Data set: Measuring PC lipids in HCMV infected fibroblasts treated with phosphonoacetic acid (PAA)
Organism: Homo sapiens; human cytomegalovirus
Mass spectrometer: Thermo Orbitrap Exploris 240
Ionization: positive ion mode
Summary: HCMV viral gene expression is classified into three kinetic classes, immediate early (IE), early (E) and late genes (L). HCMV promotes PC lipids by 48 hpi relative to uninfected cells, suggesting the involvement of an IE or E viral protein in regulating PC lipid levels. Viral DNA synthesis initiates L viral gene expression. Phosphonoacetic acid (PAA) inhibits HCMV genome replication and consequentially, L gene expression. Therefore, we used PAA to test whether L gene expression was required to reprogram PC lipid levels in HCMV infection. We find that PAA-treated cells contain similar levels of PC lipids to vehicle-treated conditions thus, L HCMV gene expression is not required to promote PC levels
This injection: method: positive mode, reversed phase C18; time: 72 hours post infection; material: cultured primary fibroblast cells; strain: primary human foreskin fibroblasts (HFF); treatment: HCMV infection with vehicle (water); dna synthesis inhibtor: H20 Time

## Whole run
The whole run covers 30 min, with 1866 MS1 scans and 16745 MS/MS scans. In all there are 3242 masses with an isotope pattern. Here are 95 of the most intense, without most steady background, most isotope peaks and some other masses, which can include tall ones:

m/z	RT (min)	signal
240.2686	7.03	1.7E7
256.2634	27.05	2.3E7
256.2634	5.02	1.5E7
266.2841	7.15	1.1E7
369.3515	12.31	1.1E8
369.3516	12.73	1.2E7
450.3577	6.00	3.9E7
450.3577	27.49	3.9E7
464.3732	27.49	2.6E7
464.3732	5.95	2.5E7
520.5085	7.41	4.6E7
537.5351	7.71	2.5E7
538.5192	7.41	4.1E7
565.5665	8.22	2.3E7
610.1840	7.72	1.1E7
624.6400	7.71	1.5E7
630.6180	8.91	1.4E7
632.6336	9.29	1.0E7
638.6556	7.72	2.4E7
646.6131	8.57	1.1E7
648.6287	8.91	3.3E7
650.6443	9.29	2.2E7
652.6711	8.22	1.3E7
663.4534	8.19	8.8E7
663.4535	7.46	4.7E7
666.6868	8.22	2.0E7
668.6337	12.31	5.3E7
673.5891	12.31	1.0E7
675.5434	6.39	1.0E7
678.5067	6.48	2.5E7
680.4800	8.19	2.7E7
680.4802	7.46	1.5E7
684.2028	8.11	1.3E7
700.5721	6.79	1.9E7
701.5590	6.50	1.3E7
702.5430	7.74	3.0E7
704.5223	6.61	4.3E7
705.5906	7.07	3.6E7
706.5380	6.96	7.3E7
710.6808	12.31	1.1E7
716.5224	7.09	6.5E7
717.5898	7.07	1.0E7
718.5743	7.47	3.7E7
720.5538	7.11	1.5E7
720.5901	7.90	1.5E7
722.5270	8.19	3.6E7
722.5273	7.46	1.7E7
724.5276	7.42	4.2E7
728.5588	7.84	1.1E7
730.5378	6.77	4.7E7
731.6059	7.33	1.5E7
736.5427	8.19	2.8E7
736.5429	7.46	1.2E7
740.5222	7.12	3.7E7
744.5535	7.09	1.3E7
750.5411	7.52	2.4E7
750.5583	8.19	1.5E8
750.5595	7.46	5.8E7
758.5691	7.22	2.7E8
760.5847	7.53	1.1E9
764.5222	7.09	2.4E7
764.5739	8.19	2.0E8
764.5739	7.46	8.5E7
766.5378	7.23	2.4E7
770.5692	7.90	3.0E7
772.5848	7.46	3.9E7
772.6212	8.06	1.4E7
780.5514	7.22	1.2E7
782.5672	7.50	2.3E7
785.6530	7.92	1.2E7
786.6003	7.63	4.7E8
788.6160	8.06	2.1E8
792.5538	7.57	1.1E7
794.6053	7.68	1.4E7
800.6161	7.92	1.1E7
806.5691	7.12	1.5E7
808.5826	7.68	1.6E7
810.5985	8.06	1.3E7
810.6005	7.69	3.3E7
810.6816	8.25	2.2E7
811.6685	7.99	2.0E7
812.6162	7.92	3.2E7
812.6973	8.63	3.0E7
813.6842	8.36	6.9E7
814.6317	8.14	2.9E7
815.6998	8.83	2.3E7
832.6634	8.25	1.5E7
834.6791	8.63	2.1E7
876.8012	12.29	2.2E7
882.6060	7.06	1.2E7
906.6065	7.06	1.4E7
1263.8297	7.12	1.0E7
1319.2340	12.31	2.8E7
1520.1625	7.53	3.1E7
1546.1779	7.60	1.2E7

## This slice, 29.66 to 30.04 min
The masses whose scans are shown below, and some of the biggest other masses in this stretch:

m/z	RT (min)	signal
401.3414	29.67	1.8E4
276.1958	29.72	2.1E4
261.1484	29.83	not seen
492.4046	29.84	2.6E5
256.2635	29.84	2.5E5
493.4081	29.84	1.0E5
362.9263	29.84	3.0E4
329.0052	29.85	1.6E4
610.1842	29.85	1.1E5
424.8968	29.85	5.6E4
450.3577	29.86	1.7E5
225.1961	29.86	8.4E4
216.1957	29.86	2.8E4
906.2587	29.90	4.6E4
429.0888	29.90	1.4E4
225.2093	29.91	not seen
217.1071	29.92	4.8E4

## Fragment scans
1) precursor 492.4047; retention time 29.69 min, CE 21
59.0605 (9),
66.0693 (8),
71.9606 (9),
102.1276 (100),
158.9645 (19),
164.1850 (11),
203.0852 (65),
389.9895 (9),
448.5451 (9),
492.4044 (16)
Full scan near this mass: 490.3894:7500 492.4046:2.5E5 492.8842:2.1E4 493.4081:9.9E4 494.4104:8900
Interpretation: Ion formula probably C30H54NO4+. This scan alone may not settle the call. Estimated probability 0.79.
Peak assignments: 492.4044 C30H54NO4+ precursor | 102.1276 C6H16N+

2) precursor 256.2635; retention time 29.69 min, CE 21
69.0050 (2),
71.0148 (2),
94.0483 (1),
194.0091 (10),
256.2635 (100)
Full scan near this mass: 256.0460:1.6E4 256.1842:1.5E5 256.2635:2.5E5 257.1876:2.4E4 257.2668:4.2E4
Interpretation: Ion formula probably C16H34NO+.

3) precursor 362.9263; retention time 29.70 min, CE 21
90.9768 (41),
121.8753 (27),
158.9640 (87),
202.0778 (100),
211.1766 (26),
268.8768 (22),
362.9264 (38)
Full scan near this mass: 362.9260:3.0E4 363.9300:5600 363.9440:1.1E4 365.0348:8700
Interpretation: Reads as salt cluster ion. Estimated probability 0.87.

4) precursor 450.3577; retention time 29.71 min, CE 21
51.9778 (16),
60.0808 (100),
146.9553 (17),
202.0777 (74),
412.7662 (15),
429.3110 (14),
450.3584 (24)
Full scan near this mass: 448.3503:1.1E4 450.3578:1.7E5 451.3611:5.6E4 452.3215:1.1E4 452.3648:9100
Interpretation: Ion formula probably C27H48NO4+. This scan alone may not settle the call.

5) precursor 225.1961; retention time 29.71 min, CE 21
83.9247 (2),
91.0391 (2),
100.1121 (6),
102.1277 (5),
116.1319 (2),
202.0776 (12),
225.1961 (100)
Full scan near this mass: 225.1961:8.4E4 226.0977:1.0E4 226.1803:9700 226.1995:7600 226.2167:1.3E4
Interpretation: Ion formula probably C13H25N2O+.

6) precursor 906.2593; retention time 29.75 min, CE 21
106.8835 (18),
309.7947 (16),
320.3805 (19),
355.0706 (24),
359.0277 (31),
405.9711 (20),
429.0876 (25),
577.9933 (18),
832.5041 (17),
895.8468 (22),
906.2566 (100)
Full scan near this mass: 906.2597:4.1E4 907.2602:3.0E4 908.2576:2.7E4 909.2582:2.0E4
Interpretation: Reads as siloxane background ion. This scan alone may not settle the call. Estimated probability 0.93.

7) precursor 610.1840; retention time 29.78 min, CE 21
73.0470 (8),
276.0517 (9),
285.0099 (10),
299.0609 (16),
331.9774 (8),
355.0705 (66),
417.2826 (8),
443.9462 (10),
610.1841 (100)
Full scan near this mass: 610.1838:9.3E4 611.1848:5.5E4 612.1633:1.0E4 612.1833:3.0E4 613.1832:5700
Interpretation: Reads as siloxane background ion. This scan alone may not settle the call. Estimated probability 0.93.

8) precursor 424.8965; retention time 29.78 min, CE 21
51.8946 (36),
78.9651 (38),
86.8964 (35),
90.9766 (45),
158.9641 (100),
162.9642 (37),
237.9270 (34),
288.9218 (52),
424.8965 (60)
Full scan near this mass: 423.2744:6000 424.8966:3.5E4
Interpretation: Reads as inorganic or metal-containing ion. Estimated probability 0.65.

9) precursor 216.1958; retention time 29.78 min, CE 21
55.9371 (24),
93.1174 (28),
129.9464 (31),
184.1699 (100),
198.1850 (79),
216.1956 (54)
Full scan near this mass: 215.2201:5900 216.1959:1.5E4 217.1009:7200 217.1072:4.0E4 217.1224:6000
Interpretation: Ion C12H26NO2+, likely [M+H]+ of C12H25NO2; structure open. Estimated probability 0.78.
Peak assignments: 216.1956 C12H26NO2+ precursor | 198.1850 C12H24NO+ (loss of H2O) | 184.1699 C11H22NO+ (loss of CH4O)
Candidates for C12H25NO2 [M+H]+, with the chance of each: 0.11 butoctamide, CCCCC(CC)CNC(=O)CC(C)O | 0.89 something else

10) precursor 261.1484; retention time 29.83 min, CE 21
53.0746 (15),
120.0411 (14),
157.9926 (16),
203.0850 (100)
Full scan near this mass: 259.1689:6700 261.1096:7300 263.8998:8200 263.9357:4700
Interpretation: Ion formula probably C16H21O3+. Another ion of the same compound would help confirm this. Some main peaks are unassigned, so the spectrum may be mixed.

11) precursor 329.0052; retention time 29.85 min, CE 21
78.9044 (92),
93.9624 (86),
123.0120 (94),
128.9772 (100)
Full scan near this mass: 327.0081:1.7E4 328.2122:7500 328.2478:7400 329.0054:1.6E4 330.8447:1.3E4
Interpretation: Reads as inorganic or metal-containing ion. Estimated probability 0.65.

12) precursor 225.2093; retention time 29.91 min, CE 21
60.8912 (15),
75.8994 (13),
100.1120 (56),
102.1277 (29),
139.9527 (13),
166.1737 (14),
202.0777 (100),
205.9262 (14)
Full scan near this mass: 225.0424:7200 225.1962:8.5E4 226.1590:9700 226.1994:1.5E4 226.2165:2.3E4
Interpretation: Unassigned.

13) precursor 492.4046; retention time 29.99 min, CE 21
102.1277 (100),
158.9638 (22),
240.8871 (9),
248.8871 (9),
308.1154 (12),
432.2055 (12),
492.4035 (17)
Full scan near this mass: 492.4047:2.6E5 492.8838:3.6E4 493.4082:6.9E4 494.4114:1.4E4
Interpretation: Tentatively CCCCCCNC(=O)CCC(C)C1CCC2C3C(O)CC4CC(O)CCC4(C)C3CC(O)C12C or a related isomer (C30H53NO4, [M+H]+). This scan alone may not settle the call. Estimated probability 0.67.
Peak assignments: 492.4035 C30H54NO4+ precursor | 102.1277 C6H16N+
Candidates for C30H53NO4 [M+H]+, with the chance of each: 0.36 CCCCCCNC(=O)CCC(C)C1CCC2C3C(O)CC4CC(O)CCC4(C)C3CC(O)C12C | 0.05 CCCCCCNC(=O)CCC(C)C1CCC2C3C(O)C(O)C4CC(O)CCC4(C)C3CCC12C (in silico) | 0.59 something else

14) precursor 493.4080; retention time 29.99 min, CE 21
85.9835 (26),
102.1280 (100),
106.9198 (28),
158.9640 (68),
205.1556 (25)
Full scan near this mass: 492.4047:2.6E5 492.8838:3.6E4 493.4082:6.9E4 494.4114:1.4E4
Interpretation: Ion formula probably C30H54NO4+. What was isolated is the M+1 isotope of that ion.

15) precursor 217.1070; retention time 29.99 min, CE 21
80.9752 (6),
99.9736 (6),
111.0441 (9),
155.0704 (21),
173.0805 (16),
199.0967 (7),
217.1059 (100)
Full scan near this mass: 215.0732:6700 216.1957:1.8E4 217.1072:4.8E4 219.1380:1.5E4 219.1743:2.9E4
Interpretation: Ion formula probably C10H17O5+. The call may need more than this one scan. Estimated probability 0.80.
Peak assignments: 217.1059 C10H17O5+ precursor | 199.0967 C10H15O4+ (loss of H2O) | 173.0805 C8H13O4+ (loss of C2H4O) | 155.0704 C8H11O3+ (loss of C2H6O2) | 111.0441 C6H7O2+
Candidates, with the chance of each: 0.10 bis(2-hydroxyethyl) hexanedioate, O=C(CCCCC(=O)OCCO)OCCO as [M+H-H2O]+ | 0.10 Lactone G (AA-DEG), O=C1CCCCC(=O)OCCOCCO1 as [M+H]+ | 0.07 6-[2-(2-hydroxyethoxy)ethoxy]-6-oxohexanoic acid, O=C(O)CCCCC(=O)OCCOCCO as [M+H-H2O]+ | 0.73 something else

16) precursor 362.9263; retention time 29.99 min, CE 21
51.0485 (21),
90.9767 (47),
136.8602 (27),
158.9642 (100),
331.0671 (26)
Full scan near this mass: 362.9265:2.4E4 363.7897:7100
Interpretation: Reads as salt cluster ion. Estimated probability 0.65.

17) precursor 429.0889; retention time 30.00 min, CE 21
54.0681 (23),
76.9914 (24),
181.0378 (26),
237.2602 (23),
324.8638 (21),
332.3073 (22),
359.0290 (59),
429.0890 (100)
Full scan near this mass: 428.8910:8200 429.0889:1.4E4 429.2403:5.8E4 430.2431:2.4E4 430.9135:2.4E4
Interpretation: Reads as siloxane background ion. This scan alone may not settle the call. Estimated probability 0.93. The spectrum may be mixed.

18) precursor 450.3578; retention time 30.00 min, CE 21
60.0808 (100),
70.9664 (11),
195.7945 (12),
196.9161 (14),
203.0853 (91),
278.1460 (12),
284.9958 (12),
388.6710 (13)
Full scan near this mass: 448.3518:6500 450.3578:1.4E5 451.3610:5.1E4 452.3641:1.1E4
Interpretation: Ion formula probably C27H48NO4+.

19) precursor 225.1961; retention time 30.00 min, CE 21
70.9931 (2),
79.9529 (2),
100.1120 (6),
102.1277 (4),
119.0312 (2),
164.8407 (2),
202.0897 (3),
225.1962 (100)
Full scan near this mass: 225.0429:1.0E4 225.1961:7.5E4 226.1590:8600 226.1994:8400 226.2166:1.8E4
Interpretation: Tentatively Dicyclohexylurea, O=C(NC1CCCCC1)NC1CCCCC1 (C13H24N2O, [M+H]+).

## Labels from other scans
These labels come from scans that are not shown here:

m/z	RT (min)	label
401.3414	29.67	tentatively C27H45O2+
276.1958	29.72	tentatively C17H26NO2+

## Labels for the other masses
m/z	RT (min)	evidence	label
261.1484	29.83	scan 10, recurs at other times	tentatively C16H21O3+ (the spectrum may be mixed) (not in the survey scan, so doubtful) (perhaps background, or a peak's tail)
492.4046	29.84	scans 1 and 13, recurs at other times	tentatively CCCCCCNC(=O)CCC(C)C1CCC2C3C(O)CC4CC(O)CCC4(C)C3CC(O)C12C or an isomer, C30H53NO4 [M+H]+ (perhaps background, or a peak's tail)
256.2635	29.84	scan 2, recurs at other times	tentatively C16H34NO+ (perhaps background, or a peak's tail)
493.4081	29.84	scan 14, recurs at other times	perhaps an isotope peak of C30H54NO4+ (perhaps background, or a peak's tail)
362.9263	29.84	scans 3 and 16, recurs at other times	probably a salt cluster ion (perhaps background, or a peak's tail)
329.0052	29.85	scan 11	probably an inorganic or metal-containing ion
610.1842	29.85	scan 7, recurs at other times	probably a siloxane background ion (perhaps background, or a peak's tail)
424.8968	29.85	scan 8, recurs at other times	probably an inorganic or metal-containing ion (perhaps background, or a peak's tail)
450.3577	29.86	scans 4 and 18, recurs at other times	tentatively C27H48NO4+ (perhaps background, or a peak's tail)
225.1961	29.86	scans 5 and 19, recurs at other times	tentatively Dicyclohexylurea, C13H24N2O [M+H]+, usually a lab contaminant (perhaps background, or a peak's tail)
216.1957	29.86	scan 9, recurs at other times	probably C12H25NO2 [M+H]+ (perhaps background, or a peak's tail)
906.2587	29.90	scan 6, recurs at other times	probably a siloxane background ion (perhaps background, or a peak's tail)
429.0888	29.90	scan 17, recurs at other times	probably a siloxane background ion (perhaps background, or a peak's tail)
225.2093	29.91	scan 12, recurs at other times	unassigned (perhaps background, or a peak's tail)
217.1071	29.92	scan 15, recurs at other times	tentatively C10H17O5+ (perhaps background, or a peak's tail)